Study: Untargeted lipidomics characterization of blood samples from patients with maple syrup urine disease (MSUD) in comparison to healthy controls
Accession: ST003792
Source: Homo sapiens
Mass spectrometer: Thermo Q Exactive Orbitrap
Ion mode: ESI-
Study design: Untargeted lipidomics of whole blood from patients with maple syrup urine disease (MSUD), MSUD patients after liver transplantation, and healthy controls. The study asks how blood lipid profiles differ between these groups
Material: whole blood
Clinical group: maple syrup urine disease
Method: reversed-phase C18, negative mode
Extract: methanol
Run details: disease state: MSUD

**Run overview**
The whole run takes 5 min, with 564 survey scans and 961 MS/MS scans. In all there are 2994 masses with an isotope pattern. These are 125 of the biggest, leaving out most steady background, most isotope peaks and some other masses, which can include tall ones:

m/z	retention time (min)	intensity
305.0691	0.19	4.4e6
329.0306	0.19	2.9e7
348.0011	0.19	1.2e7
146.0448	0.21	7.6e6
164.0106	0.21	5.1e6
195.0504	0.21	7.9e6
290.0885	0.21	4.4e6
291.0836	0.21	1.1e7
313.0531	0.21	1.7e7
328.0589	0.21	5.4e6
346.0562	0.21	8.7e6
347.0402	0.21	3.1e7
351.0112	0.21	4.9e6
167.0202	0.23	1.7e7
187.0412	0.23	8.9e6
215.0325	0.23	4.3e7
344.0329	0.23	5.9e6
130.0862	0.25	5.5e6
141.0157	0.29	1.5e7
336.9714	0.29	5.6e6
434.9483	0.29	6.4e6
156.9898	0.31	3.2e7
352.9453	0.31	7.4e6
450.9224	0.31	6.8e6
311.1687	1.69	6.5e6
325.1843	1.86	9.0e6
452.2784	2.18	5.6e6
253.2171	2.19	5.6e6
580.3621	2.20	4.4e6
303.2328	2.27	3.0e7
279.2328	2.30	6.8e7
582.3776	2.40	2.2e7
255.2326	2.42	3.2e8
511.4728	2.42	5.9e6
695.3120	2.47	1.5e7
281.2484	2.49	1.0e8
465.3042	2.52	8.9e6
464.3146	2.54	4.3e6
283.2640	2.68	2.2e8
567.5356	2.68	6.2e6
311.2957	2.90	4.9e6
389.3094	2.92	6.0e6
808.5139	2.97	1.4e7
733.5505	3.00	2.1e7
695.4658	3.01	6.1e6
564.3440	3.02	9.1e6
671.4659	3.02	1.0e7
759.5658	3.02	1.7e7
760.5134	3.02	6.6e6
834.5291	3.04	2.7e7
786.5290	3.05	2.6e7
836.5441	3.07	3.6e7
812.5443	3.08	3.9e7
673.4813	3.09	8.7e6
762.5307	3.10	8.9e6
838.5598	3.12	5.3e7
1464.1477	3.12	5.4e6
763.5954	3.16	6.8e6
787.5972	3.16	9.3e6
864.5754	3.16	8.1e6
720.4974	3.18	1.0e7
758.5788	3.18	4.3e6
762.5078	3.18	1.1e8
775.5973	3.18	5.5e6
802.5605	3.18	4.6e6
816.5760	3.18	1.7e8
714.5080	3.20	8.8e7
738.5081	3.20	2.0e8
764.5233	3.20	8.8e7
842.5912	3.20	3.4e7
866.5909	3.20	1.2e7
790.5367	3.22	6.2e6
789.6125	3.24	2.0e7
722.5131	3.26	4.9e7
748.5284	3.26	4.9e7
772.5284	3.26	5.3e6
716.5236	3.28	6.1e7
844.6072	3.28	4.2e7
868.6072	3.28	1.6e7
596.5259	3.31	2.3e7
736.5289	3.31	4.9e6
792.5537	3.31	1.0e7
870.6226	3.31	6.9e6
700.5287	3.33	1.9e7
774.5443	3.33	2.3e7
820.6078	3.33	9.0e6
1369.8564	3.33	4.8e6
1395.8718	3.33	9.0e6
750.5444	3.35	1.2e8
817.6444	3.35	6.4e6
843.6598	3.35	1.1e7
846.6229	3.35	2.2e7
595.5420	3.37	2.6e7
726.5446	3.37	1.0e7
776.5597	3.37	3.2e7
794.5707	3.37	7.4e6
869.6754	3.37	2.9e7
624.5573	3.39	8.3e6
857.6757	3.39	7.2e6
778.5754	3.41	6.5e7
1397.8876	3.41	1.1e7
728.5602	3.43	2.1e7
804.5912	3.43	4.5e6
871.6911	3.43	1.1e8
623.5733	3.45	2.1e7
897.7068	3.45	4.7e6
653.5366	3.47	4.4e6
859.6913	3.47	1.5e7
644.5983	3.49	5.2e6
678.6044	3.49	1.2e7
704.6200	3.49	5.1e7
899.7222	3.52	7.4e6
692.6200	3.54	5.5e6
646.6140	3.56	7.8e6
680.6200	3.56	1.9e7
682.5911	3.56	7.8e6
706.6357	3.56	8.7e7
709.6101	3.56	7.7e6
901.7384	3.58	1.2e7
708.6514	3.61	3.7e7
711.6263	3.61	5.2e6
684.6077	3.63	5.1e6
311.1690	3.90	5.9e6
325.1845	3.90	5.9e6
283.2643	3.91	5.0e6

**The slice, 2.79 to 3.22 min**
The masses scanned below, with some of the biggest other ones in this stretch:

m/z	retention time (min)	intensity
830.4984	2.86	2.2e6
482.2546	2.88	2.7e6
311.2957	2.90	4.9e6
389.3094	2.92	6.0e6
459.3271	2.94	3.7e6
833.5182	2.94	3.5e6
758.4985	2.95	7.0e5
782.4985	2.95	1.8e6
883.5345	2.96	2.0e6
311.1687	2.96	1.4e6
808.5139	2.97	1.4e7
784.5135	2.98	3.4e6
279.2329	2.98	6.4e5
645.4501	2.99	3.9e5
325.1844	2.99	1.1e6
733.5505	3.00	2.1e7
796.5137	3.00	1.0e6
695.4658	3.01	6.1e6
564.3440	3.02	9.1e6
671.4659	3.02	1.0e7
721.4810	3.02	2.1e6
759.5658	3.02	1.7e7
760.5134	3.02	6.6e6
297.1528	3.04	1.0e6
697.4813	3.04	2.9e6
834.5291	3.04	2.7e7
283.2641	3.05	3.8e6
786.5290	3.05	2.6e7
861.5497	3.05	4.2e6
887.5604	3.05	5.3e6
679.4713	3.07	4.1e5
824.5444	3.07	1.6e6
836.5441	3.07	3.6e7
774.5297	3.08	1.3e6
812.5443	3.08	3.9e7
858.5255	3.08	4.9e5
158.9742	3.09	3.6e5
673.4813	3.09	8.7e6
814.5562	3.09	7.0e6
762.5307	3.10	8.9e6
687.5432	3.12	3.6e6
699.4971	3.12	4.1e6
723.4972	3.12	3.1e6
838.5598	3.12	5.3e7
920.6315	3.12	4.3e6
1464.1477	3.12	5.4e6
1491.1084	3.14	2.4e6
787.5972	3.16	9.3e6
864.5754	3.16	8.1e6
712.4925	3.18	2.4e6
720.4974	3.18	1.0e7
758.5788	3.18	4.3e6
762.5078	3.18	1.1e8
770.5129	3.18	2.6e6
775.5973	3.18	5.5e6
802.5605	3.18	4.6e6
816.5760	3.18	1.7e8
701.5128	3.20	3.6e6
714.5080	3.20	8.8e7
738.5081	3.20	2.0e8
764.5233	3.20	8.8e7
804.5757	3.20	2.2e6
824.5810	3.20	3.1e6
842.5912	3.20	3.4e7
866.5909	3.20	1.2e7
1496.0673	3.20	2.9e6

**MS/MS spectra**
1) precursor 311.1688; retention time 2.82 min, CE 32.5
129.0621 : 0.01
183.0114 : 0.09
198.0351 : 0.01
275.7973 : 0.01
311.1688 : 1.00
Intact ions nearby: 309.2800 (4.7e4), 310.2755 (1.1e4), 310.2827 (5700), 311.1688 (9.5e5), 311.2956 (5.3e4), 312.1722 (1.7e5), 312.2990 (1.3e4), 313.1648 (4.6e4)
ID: Ion C17H27O3S-, likely [M-H]- of C17H28O3S; structure open.
Peak assignments: 183.0114 C8H7O3S- loss of C9H20; 198.0351 C9H10O3S-•; 311.1688 precursor
Possible structures for C17H28O3S [M-H]- (probability): 4-undecan-3-ylbenzenesulfonic acid, CCCCCCCCC(CC)c1ccc(S(=O)(=O)O)cc1: 0.23; C11-LAS, CCCCCCC(CCCC)c1ccc(S(=O)(=O)O)cc1: 0.03; not listed: 0.74

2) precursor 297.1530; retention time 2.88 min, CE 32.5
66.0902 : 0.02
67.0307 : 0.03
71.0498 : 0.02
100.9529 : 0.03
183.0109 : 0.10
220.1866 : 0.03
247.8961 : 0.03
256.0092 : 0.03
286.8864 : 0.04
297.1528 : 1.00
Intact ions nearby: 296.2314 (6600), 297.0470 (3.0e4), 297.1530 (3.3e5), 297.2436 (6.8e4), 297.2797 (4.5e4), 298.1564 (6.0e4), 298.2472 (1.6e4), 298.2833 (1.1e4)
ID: Tentative composition C16H25O3S-. A better scan would help confirm this.

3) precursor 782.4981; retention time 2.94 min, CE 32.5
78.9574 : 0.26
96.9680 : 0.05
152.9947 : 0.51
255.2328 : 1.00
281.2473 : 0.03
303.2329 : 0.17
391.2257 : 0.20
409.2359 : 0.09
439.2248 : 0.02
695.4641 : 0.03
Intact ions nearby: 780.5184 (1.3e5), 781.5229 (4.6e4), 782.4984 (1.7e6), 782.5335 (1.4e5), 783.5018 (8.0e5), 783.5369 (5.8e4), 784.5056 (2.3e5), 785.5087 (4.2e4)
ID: Ion C42H73NO10P-, likely [M-H]- of C42H74NO10P; structure open. Class: Glycerophospholipids.
Peak assignments: 152.9947 C3H6O5P-; 255.2328 C16H31O2-; 303.2329 C20H31O2-; 391.2257 C19H36O6P-; 409.2359 C19H38O7P-

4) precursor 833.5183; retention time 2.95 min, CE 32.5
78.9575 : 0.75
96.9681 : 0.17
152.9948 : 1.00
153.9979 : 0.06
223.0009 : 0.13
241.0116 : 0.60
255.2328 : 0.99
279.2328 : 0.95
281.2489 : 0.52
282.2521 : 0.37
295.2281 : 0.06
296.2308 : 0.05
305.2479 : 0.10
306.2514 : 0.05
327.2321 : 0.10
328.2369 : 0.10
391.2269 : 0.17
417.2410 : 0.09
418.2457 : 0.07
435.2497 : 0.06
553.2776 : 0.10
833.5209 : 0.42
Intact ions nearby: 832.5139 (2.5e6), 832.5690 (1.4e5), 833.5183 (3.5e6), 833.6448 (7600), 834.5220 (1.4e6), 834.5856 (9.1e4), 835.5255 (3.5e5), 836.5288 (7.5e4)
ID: The fragments point to phosphatidylinositol: PI 16:0_18:2, C43H79O13P, [M-H]-.
Peak assignments: 152.9948 C3H6O5P-; 223.0009 C6H8O7P-; 241.0116 C6H10O8P-; 255.2328 C16H31O2-; 279.2328 C18H31O2-; 281.2489 C18H33O2-; 295.2281 C18H31O3-; 305.2479 C20H33O2-; 327.2321 C22H31O2-; 391.2269 C26H31O3-; 417.2410 C21H38O6P-; 553.2776 C25H46O11P-; 833.5209 precursor

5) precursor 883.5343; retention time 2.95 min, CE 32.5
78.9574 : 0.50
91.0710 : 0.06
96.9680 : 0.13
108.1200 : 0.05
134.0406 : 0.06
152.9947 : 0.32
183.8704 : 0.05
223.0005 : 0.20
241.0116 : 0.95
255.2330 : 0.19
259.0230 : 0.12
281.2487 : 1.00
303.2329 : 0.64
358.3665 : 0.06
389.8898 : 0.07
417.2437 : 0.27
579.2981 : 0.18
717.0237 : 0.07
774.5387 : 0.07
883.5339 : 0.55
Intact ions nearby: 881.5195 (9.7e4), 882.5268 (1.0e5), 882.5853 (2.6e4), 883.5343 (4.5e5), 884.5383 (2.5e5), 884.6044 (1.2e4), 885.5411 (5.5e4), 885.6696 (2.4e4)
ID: [M-H]- of PI 18:1_20:4, C47H81O13P (rule-based lipid annotation).
Peak assignments: 152.9947 C3H6O5P-; 223.0005 C6H8O7P-; 241.0116 C6H10O8P-; 255.2330 C16H31O2-; 259.0230 C6H12O9P-; 281.2487 C18H33O2-; 303.2329 C20H31O2-; 417.2437 C28H33O3-; 883.5339 precursor

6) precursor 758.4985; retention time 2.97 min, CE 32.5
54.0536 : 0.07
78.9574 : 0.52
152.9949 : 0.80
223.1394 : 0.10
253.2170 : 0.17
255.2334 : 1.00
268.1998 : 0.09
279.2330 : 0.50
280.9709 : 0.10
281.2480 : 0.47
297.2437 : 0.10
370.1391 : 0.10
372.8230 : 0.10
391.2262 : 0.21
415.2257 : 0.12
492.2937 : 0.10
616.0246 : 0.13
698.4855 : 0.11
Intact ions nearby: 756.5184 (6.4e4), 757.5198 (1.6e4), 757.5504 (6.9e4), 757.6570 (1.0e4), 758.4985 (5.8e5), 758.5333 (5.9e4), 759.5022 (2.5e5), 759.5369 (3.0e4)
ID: Ion C40H73NO10P-, likely [M-H]- of C40H74NO10P; structure open. Class: Glycerophospholipids.
Peak assignments: 152.9949 C3H6O5P-; 253.2170 C16H29O2-; 255.2334 C16H31O2-; 279.2330 C18H31O2-; 280.9709 C7H6O10P-; 281.2480 C18H33O2-; 297.2437 C18H33O3-; 391.2262 C19H36O6P-; 415.2257 C21H36O6P-; 492.2937 C20H47NO10P-

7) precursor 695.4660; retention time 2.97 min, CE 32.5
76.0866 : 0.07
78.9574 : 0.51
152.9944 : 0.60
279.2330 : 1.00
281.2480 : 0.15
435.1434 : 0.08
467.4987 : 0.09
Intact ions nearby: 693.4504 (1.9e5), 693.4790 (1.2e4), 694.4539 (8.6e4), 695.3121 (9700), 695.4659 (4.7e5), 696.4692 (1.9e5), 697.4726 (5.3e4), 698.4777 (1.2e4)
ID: phosphatidic acid; PA 18:2_18:2; C39H69O8P; [M-H]-.
Peak assignments: 279.2330 C18H31O2-; 281.2480 C18H33O2-

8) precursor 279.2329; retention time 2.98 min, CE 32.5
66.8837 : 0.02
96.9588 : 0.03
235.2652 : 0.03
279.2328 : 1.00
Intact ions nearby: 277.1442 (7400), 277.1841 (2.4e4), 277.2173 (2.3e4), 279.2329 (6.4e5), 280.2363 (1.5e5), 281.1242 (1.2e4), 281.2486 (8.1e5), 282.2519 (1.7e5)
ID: Tentative composition C18H31O2-. May be an in-source fragment.

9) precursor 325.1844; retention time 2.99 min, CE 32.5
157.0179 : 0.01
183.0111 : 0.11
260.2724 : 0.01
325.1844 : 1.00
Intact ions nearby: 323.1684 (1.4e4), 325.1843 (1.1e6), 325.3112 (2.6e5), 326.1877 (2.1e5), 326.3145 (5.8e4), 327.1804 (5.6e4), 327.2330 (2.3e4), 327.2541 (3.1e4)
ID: Tentative composition C18H29O3S-.
Peak assignments: 183.0111 C8H7O3S- loss of C10H22; 325.1844 precursor

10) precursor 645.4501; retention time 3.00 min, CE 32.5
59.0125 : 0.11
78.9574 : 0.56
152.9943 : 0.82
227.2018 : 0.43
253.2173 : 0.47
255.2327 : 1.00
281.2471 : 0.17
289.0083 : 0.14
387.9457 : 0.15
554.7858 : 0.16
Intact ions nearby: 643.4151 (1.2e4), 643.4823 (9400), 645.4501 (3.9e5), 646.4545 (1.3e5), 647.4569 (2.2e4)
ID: PA 32:1, C35H67O8P, [M-H]-; phosphatidic acid by its class-specific fragments. Only the total of carbons and double bonds is known.
Peak assignments: 227.2018 C14H27O2-; 253.2173 C16H29O2-; 255.2327 C16H31O2-

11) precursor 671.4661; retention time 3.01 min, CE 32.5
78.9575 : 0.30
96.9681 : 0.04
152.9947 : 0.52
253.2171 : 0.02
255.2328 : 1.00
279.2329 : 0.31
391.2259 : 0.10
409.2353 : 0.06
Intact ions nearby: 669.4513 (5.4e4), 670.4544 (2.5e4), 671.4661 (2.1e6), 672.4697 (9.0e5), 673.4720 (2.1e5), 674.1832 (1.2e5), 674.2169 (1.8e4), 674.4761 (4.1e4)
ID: [M-H]- of PA 16:0_18:2, C37H69O8P (rule-based lipid annotation).
Peak assignments: 152.9947 C3H6O5P-; 255.2328 C16H31O2-; 279.2329 C18H31O2-; 391.2259 C19H36O6P-; 409.2353 C19H38O7P-

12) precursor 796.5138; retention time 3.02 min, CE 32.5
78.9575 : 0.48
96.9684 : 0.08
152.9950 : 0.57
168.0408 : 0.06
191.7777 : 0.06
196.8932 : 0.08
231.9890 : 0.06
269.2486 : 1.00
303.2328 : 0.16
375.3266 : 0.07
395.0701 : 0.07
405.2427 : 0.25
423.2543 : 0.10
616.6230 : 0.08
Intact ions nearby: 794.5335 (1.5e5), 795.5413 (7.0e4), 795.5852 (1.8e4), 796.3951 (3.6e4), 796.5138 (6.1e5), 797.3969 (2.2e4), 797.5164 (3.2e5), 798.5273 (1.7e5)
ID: Ion C43H75NO10P-, likely [M-H]- of C43H76NO10P; structure open. Class: Glycerophospholipids.
Peak assignments: 152.9950 C3H6O5P-; 269.2486 C17H33O2-; 303.2328 C20H31O2-; 375.3266 C25H43O2-; 405.2427 C27H33O3-; 423.2543 C27H35O4-

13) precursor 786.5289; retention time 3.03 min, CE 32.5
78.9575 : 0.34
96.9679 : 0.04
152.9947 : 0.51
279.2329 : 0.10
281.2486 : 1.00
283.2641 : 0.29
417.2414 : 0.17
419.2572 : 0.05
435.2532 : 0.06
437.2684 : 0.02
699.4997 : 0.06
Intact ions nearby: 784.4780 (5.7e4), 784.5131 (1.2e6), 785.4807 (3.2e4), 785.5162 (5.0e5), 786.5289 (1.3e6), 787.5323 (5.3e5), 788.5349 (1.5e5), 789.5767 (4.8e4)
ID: PS 18:1_18:1, C42H78NO10P, [M-H]-; phosphatidylserine by its class-specific fragments.
Peak assignments: 152.9947 C3H6O5P-; 279.2329 C18H31O2-; 281.2486 C18H33O2-; 283.2641 C18H35O2-; 417.2414 C21H38O6P-; 419.2572 C21H40O6P-

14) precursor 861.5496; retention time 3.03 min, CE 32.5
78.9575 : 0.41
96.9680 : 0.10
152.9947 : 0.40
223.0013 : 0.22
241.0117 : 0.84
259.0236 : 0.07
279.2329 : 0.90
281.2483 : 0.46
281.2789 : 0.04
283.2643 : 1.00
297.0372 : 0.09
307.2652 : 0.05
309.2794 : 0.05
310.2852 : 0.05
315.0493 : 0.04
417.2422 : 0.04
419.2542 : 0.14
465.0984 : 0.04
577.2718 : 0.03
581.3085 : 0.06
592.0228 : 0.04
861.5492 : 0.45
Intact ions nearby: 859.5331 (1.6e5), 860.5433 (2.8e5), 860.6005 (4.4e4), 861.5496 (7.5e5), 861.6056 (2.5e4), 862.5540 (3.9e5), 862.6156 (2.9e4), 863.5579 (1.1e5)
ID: [M-H]- of PI 36:2, C45H83O13P (rule-based lipid annotation).
Peak assignments: 152.9947 C3H6O5P-; 223.0013 C6H8O7P-; 241.0117 C6H10O8P-; 259.0236 C13H7O6-; 279.2329 C18H31O2-; 281.2483 C18H33O2-; 283.2643 C18H35O2-; 297.0372 C9H14O9P-; 309.2794 C20H37O2-; 417.2422 C28H33O3-; 581.3085 C27H50O11P-; 861.5492 precursor

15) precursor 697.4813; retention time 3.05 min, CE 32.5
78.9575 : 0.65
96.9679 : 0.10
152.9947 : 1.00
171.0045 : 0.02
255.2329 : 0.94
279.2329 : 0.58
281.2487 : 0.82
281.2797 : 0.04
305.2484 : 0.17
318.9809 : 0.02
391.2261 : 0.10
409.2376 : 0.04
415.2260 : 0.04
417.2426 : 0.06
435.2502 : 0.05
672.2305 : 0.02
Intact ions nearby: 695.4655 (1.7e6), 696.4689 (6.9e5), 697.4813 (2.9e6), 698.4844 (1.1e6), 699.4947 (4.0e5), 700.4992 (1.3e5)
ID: phosphatidic acid; PA 18:1_18:2; C39H71O8P; [M-H]-. Chain lengths come from the fragments; sn-positions and double-bond positions are open.
Peak assignments: 152.9947 C3H6O5P-; 255.2329 C16H31O2-; 279.2329 C18H31O2-; 281.2487 C18H33O2-; 305.2484 C20H33O2-; 391.2261 C19H36O6P-; 435.2502 C21H40O7P-

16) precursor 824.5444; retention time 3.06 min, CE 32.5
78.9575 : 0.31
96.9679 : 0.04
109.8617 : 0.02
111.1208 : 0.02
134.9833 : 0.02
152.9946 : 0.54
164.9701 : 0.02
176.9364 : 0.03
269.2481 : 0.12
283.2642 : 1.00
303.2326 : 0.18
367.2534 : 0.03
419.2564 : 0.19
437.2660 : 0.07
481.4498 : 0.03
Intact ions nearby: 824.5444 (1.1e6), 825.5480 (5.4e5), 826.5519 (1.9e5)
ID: Lipid PS 39:4 (C45H80NO10P, [M-H]-); chains and positions are not fixed.
Peak assignments: 269.2481 C17H33O2-; 283.2642 C18H35O2-; 303.2326 C20H31O2-; 419.2564 C21H40O6P-; 437.2660 C21H42O7P-

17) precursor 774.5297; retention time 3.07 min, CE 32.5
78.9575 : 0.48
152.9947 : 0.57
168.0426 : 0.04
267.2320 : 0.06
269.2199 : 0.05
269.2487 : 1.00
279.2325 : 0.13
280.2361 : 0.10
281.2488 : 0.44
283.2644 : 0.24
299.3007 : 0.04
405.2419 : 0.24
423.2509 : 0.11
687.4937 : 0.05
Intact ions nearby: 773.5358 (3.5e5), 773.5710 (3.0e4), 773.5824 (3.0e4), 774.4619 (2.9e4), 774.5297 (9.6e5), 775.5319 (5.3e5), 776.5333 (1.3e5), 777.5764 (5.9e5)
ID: Ion C41H77NO10P-, likely [M-H]- of C41H78NO10P; structure open. Class: Glycerophospholipids.
Peak assignments: 168.0426 C4H11NO4P-; 267.2320 C17H31O2-; 269.2487 C17H33O2-; 279.2325 C18H31O2-; 281.2488 C18H33O2-; 283.2644 C18H35O2-; 405.2419 C27H33O3-; 423.2509 C20H40O7P-

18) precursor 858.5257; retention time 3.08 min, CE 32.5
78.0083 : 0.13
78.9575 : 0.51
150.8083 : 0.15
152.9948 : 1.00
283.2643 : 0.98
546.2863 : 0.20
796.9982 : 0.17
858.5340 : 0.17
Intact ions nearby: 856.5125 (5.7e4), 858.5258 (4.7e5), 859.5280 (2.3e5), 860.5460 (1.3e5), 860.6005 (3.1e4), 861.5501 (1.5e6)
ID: Lipid PS 40:5 (C46H80NO10P, [M+Na-2H]-); chains and positions are not fixed. This ion alone may not settle the call.
Peak assignments: 283.2643 C18H35O2-; 858.5340 precursor

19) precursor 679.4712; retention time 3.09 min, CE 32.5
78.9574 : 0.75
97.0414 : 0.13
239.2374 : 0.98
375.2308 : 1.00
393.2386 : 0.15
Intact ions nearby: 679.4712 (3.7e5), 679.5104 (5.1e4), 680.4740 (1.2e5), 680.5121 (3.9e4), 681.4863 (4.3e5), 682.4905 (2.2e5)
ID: Probably PA O-36:5, C39H69O7P, as [M-H]-.
Peak assignments: 239.2374 C16H31O-; 375.2308 C19H36O5P-

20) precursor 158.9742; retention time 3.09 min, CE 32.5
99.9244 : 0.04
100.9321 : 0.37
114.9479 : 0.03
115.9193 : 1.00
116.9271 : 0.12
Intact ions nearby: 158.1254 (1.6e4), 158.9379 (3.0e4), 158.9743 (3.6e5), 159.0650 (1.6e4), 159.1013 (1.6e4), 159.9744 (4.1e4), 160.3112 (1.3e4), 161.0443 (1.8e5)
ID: Likely inorganic or metal-containing ion.

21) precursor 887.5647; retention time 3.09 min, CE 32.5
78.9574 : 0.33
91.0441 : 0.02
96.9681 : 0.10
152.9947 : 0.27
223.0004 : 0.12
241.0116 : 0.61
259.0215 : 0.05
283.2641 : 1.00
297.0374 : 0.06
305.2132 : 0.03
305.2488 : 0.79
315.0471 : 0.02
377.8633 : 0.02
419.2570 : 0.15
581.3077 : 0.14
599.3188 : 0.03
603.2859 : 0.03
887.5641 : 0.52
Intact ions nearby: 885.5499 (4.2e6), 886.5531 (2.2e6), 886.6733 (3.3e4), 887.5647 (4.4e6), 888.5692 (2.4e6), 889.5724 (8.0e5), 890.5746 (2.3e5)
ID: The fragments point to phosphatidylinositol: PI 18:0_20:3, C47H85O13P, [M-H]-.
Peak assignments: 223.0004 C6H8O7P-; 241.0116 C6H10O8P-; 259.0215 C6H12O9P-; 283.2641 C18H35O2-; 297.0374 C9H14O9P-; 305.2488 C20H33O2-; 419.2570 C21H40O6P-; 581.3077 C27H50O11P-; 887.5641 precursor

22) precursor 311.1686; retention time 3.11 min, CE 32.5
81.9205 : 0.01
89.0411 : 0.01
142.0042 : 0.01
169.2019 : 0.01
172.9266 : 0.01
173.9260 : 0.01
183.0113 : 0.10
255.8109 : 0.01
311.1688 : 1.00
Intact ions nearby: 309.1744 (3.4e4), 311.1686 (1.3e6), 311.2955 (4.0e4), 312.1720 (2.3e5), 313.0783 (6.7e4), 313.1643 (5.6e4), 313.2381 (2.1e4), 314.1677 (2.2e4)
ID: Tentative composition C17H27O3S-.
Peak assignments: 183.0113 C8H7O3S- loss of C9H20; 311.1688 precursor
Possible structures for C17H28O3S [M-H]- (probability): C11-LAS, CCCCCCC(CCCC)c1ccc(S(=O)(=O)O)cc1: 0.15; 4-undecan-3-ylbenzenesulfonic acid, CCCCCCCCC(CC)c1ccc(S(=O)(=O)O)cc1: 0.05; 4-undecylbenzenesulfonic acid, CCCCCCCCCCCc1ccc(S(=O)(=O)O)cc1: 0.03; not listed: 0.77

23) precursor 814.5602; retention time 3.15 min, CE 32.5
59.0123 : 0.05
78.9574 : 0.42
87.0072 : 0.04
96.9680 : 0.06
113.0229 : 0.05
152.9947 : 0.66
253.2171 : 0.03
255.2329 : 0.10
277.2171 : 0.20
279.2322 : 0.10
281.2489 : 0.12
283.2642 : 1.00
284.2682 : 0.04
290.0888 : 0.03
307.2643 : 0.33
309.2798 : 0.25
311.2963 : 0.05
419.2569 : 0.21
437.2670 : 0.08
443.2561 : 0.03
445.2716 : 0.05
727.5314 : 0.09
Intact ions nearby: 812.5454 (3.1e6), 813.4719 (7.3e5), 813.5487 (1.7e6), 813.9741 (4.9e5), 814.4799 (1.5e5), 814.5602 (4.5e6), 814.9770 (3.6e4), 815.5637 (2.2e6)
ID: [M-H]- of PS 38:2, C44H82NO10P (rule-based lipid annotation).
Peak assignments: 152.9947 C3H6O5P-; 255.2329 C16H31O2-; 277.2171 C18H29O2-; 279.2322 C18H31O2-; 281.2489 C18H33O2-; 283.2642 C18H35O2-; 307.2643 C20H35O2-; 309.2798 C20H37O2-; 419.2569 C21H40O6P-; 437.2670 C21H42O7P-; 445.2716 C23H42O6P-

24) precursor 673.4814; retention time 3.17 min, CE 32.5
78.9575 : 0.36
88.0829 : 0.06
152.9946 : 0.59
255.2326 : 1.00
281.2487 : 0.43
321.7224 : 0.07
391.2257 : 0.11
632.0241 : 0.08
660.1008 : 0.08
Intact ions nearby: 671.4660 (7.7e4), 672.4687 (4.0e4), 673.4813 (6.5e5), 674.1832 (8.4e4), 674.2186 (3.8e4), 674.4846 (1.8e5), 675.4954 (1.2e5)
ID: The fragments point to phosphatidic acid: PA 16:0_18:1, C37H71O8P, [M-H]-. Chain lengths come from the fragments; sn-positions and double-bond positions are open.
Peak assignments: 255.2326 C16H31O2-; 281.2487 C18H33O2-; 391.2257 C19H36O6P-

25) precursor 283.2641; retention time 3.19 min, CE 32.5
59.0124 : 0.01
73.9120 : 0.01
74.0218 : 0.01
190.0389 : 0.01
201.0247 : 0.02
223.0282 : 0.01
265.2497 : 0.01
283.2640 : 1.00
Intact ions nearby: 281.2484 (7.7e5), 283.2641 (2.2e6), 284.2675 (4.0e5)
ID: Tentative composition C18H35O2-. May be an in-source fragment.

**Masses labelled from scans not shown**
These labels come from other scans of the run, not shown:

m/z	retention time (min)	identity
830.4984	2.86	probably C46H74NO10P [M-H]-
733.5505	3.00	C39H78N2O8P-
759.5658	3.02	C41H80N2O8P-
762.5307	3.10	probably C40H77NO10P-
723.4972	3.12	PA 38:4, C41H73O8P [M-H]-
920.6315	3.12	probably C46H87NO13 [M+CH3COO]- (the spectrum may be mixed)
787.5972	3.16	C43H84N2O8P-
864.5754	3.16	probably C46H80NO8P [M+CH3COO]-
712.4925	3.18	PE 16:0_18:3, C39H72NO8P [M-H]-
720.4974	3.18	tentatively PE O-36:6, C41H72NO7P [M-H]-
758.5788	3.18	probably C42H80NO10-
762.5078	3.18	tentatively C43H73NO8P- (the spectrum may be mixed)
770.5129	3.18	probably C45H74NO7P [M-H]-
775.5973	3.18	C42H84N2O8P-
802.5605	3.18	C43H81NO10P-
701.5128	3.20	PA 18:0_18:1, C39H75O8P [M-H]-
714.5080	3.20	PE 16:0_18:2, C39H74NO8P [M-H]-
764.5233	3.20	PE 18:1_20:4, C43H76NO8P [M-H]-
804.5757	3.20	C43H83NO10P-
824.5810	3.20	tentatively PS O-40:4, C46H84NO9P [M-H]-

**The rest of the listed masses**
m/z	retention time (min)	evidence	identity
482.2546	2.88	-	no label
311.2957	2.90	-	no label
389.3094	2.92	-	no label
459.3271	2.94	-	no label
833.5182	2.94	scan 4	PI 16:0_18:2, C43H79O13P [M-H]-
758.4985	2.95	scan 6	probably C40H74NO10P [M-H]-
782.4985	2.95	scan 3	probably C42H74NO10P [M-H]-
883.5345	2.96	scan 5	PI 18:1_20:4, C47H81O13P [M-H]-
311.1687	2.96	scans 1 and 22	probably C17H28O3S [M-H]-
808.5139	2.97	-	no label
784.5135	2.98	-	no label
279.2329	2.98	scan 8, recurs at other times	tentatively C18H31O2- (perhaps background, or a peak's tail)
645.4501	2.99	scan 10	PA 32:1, C35H67O8P [M-H]-
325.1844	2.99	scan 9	tentatively C18H29O3S-
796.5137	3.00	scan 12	probably C43H76NO10P [M-H]-
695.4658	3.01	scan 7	PA 18:2_18:2, C39H69O8P [M-H]-
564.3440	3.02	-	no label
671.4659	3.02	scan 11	PA 16:0_18:2, C37H69O8P [M-H]-
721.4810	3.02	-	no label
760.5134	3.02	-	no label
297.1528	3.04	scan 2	tentatively C16H25O3S-
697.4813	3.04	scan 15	PA 18:1_18:2, C39H71O8P [M-H]-
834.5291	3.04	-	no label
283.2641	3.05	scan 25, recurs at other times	tentatively C18H35O2- (perhaps background, or a peak's tail)
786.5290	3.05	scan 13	PS 18:1_18:1, C42H78NO10P [M-H]-
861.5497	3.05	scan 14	PI 36:2, C45H83O13P [M-H]-
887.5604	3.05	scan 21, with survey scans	probably an isotope peak of 885.5497, and not the ion that its scan alone suggests
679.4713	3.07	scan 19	likely PA O-36:5, C39H69O7P [M-H]-
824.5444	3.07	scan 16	PS 39:4, C45H80NO10P [M-H]-
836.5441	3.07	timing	probably [M-H]- of the molecule that gives 858.5255 (likely PS 40:5)
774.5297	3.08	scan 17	probably C41H78NO10P [M-H]-
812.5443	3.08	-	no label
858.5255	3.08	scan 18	likely PS 40:5, C46H80NO10P [M+Na-2H]-
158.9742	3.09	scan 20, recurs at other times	probably an inorganic or metal-containing ion (perhaps background, or a peak's tail)
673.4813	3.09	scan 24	PA 16:0_18:1, C37H71O8P [M-H]-
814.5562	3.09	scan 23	PS 38:2, C44H82NO10P [M-H]-
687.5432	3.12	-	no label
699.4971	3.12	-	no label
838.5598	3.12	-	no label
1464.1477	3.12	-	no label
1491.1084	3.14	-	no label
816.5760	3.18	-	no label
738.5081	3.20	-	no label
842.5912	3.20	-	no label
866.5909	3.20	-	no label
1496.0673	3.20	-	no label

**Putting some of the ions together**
- At 3.08 min, 2 masses probably come from one molecule, likely PS 40:5 (C46H80NO10P): 858.5255 [M+Na-2H]- and 836.5441 [M-H]-.